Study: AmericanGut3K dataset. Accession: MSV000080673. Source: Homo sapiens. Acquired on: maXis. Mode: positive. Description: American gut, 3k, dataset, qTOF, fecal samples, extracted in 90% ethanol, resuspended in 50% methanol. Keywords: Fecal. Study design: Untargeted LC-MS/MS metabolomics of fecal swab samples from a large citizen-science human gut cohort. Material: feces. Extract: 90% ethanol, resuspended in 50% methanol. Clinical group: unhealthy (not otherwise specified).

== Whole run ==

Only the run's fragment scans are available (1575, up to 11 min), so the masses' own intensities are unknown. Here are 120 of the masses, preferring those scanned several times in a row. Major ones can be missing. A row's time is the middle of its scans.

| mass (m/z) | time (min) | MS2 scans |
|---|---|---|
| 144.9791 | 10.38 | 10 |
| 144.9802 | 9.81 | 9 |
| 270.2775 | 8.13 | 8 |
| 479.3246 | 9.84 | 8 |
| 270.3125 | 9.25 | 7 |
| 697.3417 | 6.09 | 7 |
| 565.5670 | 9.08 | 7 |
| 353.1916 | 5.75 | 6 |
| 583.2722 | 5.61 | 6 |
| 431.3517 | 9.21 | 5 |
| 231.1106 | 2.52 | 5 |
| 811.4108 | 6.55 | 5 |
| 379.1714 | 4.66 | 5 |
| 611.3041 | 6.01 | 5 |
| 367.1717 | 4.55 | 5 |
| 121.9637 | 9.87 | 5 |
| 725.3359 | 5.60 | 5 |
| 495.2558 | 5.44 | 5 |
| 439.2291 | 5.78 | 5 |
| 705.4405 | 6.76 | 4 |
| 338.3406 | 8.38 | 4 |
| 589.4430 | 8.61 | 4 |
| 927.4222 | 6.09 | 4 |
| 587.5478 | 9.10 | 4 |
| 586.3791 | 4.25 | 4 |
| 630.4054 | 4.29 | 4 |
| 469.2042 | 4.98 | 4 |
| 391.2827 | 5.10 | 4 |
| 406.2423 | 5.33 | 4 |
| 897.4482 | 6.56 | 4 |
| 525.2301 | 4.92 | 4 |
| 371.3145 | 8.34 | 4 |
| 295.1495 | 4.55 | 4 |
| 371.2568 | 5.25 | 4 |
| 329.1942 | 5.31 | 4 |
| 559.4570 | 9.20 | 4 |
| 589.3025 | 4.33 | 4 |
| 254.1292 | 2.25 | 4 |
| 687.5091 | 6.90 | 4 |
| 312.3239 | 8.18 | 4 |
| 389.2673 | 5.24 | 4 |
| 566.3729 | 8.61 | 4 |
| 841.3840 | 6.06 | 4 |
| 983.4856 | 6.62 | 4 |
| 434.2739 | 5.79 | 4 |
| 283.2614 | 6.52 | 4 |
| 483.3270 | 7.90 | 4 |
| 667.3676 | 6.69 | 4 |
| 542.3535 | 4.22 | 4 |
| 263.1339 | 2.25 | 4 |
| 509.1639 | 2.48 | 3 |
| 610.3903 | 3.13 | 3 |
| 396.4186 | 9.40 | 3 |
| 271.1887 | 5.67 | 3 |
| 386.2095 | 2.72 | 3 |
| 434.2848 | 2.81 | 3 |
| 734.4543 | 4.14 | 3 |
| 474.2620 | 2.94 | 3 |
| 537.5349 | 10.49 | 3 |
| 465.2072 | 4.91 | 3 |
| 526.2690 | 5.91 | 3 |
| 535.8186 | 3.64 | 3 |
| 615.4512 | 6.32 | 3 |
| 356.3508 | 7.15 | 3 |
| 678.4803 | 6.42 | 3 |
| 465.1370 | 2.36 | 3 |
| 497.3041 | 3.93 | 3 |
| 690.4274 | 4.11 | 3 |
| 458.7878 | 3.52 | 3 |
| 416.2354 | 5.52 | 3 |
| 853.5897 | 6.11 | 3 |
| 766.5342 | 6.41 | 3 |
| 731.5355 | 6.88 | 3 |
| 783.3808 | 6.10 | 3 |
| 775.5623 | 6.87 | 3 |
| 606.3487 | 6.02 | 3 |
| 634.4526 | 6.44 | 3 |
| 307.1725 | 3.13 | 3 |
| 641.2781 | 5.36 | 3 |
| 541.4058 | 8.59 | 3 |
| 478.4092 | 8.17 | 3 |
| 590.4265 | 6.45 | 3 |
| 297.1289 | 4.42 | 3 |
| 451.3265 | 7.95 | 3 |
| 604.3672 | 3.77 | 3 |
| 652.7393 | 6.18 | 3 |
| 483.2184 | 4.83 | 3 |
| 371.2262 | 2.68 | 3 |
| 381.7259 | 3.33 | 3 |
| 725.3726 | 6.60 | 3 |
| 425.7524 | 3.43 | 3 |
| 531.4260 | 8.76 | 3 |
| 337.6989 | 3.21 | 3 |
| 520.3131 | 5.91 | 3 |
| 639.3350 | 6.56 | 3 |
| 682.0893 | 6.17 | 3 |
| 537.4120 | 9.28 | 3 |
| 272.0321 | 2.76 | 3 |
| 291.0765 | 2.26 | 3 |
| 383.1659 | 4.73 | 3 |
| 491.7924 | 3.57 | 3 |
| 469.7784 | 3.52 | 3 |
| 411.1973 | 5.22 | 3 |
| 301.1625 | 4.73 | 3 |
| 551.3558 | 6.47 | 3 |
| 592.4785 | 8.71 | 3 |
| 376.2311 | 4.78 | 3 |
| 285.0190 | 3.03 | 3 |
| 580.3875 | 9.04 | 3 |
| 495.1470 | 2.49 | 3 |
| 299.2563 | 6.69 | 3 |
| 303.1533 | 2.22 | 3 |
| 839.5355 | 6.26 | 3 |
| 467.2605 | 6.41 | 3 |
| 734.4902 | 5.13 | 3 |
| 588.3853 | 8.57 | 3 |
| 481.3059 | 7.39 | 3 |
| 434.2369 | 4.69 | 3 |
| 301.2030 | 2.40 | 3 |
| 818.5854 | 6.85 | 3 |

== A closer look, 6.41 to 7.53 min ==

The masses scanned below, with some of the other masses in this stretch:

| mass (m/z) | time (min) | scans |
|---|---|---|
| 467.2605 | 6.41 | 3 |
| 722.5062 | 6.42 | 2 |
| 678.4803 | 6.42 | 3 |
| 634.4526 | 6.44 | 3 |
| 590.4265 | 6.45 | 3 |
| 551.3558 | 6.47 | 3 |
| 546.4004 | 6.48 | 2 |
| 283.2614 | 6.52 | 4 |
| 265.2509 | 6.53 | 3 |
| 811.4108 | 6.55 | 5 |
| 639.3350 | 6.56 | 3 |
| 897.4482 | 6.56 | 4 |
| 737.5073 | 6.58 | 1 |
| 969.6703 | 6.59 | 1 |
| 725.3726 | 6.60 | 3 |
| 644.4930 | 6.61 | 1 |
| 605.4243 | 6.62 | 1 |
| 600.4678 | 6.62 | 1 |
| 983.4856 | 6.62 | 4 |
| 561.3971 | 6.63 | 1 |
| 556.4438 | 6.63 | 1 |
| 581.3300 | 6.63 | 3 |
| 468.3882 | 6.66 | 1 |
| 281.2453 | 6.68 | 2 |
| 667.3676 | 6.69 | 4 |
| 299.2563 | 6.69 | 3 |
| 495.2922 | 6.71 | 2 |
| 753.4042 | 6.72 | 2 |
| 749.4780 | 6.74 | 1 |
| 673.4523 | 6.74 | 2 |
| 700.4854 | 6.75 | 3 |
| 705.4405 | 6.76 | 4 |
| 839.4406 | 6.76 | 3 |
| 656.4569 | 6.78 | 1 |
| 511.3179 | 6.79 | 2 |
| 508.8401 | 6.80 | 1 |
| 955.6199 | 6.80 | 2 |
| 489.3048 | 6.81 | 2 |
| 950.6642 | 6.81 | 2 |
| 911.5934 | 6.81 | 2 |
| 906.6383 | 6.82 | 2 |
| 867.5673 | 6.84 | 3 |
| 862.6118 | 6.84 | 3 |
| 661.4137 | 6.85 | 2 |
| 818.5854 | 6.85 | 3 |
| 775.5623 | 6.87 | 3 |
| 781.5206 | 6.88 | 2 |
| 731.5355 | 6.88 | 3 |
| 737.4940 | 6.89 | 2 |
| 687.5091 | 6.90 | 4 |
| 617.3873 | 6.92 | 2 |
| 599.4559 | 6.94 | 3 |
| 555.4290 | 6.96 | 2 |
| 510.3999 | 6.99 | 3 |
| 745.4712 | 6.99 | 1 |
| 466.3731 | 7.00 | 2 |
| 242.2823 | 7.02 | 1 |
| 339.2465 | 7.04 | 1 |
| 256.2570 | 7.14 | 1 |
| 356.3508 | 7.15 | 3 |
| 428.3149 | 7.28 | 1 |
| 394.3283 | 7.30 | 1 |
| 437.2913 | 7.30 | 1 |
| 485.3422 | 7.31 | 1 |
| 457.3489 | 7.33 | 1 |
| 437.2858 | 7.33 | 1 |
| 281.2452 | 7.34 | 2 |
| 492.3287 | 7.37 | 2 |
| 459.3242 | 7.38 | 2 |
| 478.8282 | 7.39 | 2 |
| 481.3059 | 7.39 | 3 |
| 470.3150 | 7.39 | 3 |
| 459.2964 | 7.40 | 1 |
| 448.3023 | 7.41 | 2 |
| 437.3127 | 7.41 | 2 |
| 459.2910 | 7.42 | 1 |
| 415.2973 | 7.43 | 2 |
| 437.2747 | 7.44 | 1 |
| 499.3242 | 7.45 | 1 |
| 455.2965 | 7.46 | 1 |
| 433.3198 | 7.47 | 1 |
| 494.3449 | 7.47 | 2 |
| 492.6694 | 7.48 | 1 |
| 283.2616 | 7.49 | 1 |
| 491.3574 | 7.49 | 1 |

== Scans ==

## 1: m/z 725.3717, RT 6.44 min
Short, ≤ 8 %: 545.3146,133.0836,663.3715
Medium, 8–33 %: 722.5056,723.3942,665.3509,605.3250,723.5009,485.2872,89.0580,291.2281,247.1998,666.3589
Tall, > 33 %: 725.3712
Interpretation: Tentative composition C35H58NaO14+. This scan alone may not settle the call.

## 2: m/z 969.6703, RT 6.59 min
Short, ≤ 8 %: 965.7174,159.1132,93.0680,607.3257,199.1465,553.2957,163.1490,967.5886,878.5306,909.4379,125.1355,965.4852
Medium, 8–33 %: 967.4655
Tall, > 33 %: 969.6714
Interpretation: Tentative composition C48H98NaO17+. This ion alone may not settle the call.

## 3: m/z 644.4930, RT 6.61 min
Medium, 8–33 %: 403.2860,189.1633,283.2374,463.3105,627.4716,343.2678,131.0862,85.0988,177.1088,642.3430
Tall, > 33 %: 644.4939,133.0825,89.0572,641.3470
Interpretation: Tentative composition C32H70NO11+. This scan alone may not settle the call.

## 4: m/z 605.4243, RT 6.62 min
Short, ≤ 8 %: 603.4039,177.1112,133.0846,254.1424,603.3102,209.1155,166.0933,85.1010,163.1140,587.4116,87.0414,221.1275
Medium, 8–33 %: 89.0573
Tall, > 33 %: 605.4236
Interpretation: Tentative composition C32H61O10+.

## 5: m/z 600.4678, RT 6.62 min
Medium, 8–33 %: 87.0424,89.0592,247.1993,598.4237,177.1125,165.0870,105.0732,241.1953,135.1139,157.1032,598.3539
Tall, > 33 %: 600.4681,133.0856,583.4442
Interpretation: Composition C30H66NO10+; not identified further. This scan alone may not settle the call.

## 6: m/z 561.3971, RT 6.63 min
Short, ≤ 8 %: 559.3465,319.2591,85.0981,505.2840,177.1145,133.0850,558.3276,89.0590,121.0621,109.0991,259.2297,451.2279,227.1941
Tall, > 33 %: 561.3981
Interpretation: Tentative composition C28H58NaO9+. This scan alone may not settle the call.

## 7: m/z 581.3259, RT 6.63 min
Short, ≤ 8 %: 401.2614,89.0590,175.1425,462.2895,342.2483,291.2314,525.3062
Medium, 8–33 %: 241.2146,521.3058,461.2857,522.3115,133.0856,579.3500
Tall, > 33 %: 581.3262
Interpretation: Precursor loses C2H4O2 to 521.3058, C6H12O6 to 401.2614. Fragments with one fitting formula: 89.0590 C4H9O2+. Possible markers: 89.0590 (polyethylene glycol unit).

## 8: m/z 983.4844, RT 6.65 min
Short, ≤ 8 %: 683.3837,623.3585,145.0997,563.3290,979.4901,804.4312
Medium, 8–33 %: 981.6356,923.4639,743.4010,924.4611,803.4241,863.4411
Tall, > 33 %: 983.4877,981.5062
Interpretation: Precursor loses C2H4O2 to 923.4639, C6H12O6 to 803.4241.

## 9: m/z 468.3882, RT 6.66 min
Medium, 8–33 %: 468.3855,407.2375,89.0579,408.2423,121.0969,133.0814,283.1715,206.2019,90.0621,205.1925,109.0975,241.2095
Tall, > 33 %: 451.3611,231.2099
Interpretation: Tentative composition C24H54NO7+. This scan alone may not settle the call.

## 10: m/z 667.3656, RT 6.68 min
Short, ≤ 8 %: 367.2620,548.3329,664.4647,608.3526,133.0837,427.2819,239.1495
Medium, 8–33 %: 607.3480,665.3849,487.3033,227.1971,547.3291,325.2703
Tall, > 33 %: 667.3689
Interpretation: Precursor loses C6H12O6 to 487.3033.

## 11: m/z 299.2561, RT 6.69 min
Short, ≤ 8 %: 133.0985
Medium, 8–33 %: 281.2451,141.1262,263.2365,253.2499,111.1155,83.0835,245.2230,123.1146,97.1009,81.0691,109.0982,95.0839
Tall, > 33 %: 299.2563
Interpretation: Ion C18H35O3+, likely [M+H]+ of C18H34O3; structure open.

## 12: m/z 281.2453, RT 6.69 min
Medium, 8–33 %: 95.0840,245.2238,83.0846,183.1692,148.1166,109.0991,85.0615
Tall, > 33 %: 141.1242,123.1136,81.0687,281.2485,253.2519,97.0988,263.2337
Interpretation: Elutes with scan 11, and together they fit one molecule, C18H34O3, as [M+H]+ there and [M+H-H2O]+ here. So this ion is probably C18H33O2+.

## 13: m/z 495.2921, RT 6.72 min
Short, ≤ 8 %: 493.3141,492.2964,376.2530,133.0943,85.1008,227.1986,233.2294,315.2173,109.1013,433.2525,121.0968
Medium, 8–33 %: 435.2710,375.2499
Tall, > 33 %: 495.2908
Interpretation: Tentative composition C25H44NaO8+.
Peak formulas, by exact mass:
m/z 85.1008 C6H13+
m/z 109.1013 C8H13+
m/z 227.1986 C14H27O2+
m/z 315.2173 C17H31O5+
m/z 433.2525 C23H38NaO6+ loss of C2H6O2
m/z 435.2710 C23H40NaO6+ loss of C2H4O2
m/z 495.2908 C25H44NaO8+ precursor

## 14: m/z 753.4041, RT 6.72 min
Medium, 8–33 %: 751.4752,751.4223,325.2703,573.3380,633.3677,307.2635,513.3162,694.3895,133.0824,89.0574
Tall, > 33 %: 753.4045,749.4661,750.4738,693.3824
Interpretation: Precursor loses C2H4O2 to 693.3824, C6H12O6 to 573.3380.

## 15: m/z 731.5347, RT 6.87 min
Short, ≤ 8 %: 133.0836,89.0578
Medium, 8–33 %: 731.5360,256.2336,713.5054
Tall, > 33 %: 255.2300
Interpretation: Tentative composition C37H77O13+. The selected precursor is its M+2 isotope peak.

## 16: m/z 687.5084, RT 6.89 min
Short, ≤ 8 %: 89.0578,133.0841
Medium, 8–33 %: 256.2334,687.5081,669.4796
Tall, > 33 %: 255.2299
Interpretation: Ion C35H73O12+, likely [M+H]+ of C35H72O12; structure open. Likely class: Organooxygen compounds. The selected precursor is its M+2 isotope peak.

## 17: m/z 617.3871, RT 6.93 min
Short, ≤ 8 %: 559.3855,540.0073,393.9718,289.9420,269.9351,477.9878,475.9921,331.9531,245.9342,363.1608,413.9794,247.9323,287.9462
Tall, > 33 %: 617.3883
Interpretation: Tentative composition C30H58NaO11+. This scan alone may not settle the call.

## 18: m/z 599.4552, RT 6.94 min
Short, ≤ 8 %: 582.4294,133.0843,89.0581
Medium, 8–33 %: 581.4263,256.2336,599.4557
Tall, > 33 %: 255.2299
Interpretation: Tentative composition C40H59N2O2+. This spectrum alone may not be enough to confirm it.
Chance of each structure for C20H29NO [2M+H]+:
2-Undecyl-4(1H)-quinolinone, CCCCCCCCCCCc1cc(=O)c2ccccc2[nH]1 0.28
not listed 0.72
Peak formulas, by exact mass:
m/z 255.2299 C16H31O2+
m/z 599.4557 C40H59N2O2+ precursor

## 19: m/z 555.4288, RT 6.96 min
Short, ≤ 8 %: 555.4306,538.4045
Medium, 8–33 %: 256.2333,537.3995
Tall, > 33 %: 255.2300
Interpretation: Formula candidates: C33H55N4O3+ 0.11.

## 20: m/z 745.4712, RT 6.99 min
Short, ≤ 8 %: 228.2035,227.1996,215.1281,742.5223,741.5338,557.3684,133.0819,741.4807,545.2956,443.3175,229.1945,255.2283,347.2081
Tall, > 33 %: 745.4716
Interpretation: Tentative composition C39H69O13+.

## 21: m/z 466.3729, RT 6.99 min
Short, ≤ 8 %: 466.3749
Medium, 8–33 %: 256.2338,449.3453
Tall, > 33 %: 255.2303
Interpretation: [M+NH4]+ of C24H48O7; a weak lead is CCCCCCCCCCCCCC(=O)OCCOCCOCCOCCOCCO or something close to it. Likely class: Fatty Acyls.
Peak formulas, by exact mass:
m/z 255.2303 C16H31O2+
m/z 449.3453 C24H49O7+ loss of NH3
m/z 466.3749 C24H52NO7+ precursor

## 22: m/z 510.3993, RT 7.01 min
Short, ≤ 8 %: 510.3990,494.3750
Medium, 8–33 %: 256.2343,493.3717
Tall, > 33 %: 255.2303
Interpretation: [M+NH4]+ of C26H52O8; a weak lead is CCCCCCCCCCCCCC(=O)OCCOCCOCCOCCOCCOCCO or something close to it. Likely class: Fatty Acyls.
Peak formulas, by exact mass:
m/z 255.2303 C16H31O2+
m/z 493.3717 C26H53O8+ loss of NH3
m/z 510.3990 C26H56NO8+ precursor

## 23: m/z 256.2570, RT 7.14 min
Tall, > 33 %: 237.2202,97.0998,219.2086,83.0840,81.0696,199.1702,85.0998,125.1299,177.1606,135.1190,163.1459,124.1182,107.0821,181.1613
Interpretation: No confident match or formula.

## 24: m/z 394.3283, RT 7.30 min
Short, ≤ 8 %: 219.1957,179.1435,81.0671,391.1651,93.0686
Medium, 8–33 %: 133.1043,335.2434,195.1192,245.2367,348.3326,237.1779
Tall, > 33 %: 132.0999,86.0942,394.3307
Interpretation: Composition C22H45NNaO3+; not identified further. This ion alone may not settle the call. Some main peaks are unassigned, so the spectrum may be mixed.

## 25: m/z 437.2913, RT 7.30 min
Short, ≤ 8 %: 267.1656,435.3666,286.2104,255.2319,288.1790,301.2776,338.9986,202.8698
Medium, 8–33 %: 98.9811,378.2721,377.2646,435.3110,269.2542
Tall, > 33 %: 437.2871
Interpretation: Tentative composition C25H41O6+. This scan alone may not settle the call.

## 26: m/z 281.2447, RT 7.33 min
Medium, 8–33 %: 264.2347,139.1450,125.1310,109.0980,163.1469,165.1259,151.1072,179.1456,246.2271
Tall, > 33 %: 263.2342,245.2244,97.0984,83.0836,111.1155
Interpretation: Precursor loses H2O to 263.2342. Fragments with one fitting formula: 151.1072 C5H15N2O3+.

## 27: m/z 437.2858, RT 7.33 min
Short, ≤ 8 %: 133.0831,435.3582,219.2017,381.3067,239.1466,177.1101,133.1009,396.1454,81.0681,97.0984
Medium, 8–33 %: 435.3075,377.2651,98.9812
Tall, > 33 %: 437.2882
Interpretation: Tentative composition C23H42NaO6+. This scan alone may not settle the call.

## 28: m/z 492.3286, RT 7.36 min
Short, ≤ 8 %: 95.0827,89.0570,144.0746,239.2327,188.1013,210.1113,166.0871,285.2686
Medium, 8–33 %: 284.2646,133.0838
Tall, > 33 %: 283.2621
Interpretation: Tentative composition C28H46NO6+. This scan alone may not settle the call.
Peak formulas, by exact mass:
m/z 283.2621 C18H35O2+

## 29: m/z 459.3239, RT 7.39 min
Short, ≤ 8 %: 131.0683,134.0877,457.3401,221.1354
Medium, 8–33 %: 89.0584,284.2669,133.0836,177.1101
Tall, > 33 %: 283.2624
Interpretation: Tentative composition C27H43N2O4+. This scan alone may not settle the call.
Peak formulas, by exact mass:
m/z 283.2624 C18H35O2+

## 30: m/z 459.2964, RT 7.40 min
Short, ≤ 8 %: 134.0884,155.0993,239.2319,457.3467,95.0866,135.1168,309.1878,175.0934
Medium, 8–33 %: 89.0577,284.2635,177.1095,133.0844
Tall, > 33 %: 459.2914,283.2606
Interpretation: Tentative composition C24H43O8+. This scan alone may not settle the call.

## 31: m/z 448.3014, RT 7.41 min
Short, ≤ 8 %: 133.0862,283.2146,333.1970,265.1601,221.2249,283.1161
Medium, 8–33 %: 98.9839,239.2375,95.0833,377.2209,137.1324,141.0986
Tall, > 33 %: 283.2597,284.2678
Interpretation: Fragments with one fitting formula: 137.1324 C10H17+.

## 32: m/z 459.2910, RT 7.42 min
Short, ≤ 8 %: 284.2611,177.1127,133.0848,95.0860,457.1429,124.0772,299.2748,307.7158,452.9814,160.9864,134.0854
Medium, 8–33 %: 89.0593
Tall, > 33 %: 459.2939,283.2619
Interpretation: Fragments with one fitting formula: 95.0860 C7H11+, 89.0593 C4H9O2+. Possible markers: 89.0593 (polyethylene glycol unit).

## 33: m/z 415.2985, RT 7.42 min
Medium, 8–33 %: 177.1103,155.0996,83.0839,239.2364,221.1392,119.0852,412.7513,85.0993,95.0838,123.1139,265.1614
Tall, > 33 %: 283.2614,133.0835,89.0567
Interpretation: Fragments with one fitting formula: 119.0852 C9H11+.

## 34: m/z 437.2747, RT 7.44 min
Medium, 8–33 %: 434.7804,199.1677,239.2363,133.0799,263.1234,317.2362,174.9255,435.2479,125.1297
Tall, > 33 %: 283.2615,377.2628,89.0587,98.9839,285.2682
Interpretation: Fragments with one fitting formula: 89.0587 C4H9O2+. Possible markers: 89.0587 (polyethylene glycol unit).

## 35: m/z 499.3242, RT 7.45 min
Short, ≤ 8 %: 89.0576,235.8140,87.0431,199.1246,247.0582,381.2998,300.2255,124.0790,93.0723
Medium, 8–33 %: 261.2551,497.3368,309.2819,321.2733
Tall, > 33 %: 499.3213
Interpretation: Fragments with one fitting formula: 87.0431 C4H7O2+.

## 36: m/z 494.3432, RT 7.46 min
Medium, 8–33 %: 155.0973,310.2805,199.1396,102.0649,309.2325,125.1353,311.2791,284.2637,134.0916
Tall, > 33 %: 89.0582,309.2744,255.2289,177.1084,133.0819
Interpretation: No annotation.

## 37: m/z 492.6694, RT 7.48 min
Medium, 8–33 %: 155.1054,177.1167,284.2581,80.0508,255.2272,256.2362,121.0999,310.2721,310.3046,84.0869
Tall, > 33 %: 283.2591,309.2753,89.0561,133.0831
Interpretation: No confident match or formula.

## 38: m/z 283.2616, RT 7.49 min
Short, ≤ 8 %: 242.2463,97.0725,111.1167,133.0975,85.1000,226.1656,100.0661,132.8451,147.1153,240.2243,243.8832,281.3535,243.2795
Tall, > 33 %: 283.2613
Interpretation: Composition C18H35O2+; not identified further. This scan alone may not settle the call.

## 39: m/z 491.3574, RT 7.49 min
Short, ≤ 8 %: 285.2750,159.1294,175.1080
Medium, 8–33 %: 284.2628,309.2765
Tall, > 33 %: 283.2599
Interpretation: Composition C26H51O8+; not identified further. This scan alone may not settle the call. Some main peaks are unassigned, so the spectrum may be mixed.

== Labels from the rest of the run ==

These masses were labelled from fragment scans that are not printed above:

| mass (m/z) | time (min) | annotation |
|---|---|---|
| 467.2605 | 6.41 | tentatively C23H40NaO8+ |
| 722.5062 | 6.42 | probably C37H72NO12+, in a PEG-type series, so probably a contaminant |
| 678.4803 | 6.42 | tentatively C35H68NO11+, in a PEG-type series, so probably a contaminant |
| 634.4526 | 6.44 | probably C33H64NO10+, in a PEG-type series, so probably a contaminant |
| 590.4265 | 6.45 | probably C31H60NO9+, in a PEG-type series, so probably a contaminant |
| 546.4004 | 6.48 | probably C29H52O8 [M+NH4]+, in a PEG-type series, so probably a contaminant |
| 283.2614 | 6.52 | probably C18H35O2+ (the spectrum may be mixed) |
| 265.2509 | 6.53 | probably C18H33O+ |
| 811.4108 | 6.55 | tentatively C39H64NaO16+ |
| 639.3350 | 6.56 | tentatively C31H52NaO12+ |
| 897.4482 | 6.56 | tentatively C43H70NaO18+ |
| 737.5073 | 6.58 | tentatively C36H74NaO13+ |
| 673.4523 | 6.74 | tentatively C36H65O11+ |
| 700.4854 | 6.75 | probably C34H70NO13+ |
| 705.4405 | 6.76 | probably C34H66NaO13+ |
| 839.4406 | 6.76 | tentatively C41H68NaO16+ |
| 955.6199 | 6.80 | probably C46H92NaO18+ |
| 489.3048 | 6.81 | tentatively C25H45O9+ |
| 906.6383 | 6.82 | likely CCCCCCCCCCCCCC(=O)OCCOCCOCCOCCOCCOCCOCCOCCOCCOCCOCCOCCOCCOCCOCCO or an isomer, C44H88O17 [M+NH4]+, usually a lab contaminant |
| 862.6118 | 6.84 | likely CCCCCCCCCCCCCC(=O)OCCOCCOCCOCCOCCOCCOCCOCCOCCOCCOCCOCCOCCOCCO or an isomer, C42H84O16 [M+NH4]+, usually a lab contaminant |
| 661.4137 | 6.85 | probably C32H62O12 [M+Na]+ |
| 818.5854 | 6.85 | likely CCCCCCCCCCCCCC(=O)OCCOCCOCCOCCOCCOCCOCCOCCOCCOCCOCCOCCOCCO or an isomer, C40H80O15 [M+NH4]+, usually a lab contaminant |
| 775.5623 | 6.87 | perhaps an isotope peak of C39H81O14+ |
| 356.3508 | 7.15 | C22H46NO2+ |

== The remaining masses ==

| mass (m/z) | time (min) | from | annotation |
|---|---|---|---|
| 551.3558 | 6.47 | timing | probably [M+Na]+ of the molecule that gives 546.4004 (C29H52O8), in a PEG-type series, so probably a contaminant |
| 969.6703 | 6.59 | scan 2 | tentatively C48H98NaO17+ |
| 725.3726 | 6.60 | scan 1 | tentatively C35H58NaO14+ |
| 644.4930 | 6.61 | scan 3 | tentatively C32H70NO11+ |
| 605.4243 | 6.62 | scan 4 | tentatively C32H61O10+ |
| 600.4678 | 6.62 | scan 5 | probably C30H66NO10+ |
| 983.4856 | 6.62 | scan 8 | no label |
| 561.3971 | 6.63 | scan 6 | tentatively C28H58NaO9+ |
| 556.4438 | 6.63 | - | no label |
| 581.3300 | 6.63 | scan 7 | no label |
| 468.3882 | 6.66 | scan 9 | tentatively C24H54NO7+ |
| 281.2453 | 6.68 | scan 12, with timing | probably [M+H-H2O]+ of the molecule that gives 299.2563 (C18H34O3) |
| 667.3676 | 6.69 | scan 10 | no label |
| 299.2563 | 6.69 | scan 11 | probably C18H34O3 [M+H]+ |
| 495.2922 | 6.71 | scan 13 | tentatively C25H44NaO8+ |
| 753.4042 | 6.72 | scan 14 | no label |
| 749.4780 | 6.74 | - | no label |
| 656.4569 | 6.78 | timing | probably [M+NH4]+ of the molecule that gives 661.4137 (C32H62O12) |
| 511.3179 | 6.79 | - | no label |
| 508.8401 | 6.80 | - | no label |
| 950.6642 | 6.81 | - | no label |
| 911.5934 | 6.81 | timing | probably [M+Na]+ of the molecule that gives 906.6383 (C44H88O17), usually a lab contaminant |
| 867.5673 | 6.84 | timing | probably [M+Na]+ of the molecule that gives 862.6118 (C42H84O16), usually a lab contaminant |
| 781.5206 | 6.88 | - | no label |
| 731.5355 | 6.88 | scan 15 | perhaps an isotope peak of C37H77O13+ |
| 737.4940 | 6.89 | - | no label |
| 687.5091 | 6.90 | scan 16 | perhaps an isotope peak of C35H73O12+ |
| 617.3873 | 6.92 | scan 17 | tentatively C30H58NaO11+ |
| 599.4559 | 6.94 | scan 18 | tentatively C40H59N2O2+ |
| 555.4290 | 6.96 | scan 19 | no label |
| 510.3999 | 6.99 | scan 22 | tentatively CCCCCCCCCCCCCC(=O)OCCOCCOCCOCCOCCOCCO or an isomer, C26H52O8 [M+NH4]+, usually a lab contaminant |
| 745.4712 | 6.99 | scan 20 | tentatively C39H69O13+ |
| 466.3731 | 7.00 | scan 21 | tentatively CCCCCCCCCCCCCC(=O)OCCOCCOCCOCCOCCO or an isomer, C24H48O7 [M+NH4]+, usually a lab contaminant |
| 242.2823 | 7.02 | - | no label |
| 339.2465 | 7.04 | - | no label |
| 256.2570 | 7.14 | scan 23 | no label |
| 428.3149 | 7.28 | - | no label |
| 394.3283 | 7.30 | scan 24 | probably C22H45NNaO3+ (the spectrum may be mixed) |
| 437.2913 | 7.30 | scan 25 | tentatively C25H41O6+ |
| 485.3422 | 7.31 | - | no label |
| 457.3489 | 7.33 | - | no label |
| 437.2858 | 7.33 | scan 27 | tentatively C23H42NaO6+ |
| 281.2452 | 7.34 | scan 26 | no label |
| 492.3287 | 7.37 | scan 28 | tentatively C28H46NO6+ |
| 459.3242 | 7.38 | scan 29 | tentatively C27H43N2O4+ |
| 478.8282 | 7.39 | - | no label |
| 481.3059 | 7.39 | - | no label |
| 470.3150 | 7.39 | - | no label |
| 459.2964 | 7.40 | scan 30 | tentatively C24H43O8+ |
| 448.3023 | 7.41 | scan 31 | no label |
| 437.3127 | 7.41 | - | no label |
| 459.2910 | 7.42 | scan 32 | no label |
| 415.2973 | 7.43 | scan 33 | no label |
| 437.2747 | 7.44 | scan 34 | no label |
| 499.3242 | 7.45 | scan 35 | no label |
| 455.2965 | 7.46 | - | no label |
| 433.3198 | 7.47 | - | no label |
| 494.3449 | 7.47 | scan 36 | no label |
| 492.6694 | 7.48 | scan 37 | no label |
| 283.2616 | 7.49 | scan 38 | probably C18H35O2+ |
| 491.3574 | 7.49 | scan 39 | probably C26H51O8+ (the spectrum may be mixed) |

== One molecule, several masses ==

- At 6.48 min, 2 masses probably come from one molecule, C29H52O8, in a PEG-type series, so probably a contaminant: 546.4004 [M+NH4]+ and 551.3558 [M+Na]+.
- At 6.69 min, 2 masses probably come from one molecule, C18H34O3: 299.2563 [M+H]+ and 281.2453 [M+H-H2O]+.
- At 6.82 min, 2 masses probably come from one molecule, likely CCCCCCCCCCCCCC(=O)OCCOCCOCCOCCOCCOCCOCCOCCOCCOCCOCCOCCOCCOCCOCCO or an isomer (C44H88O17), usually a lab contaminant: 906.6383 [M+NH4]+ and 911.5934 [M+Na]+.
- At 6.84 min, 2 masses probably come from one molecule, likely CCCCCCCCCCCCCC(=O)OCCOCCOCCOCCOCCOCCOCCOCCOCCOCCOCCOCCOCCOCCO or an isomer (C42H84O16), usually a lab contaminant: 862.6118 [M+NH4]+ and 867.5673 [M+Na]+.
- At 6.85 min, 2 masses probably come from one molecule, C32H62O12: 661.4137 [M+Na]+ and 656.4569 [M+NH4]+.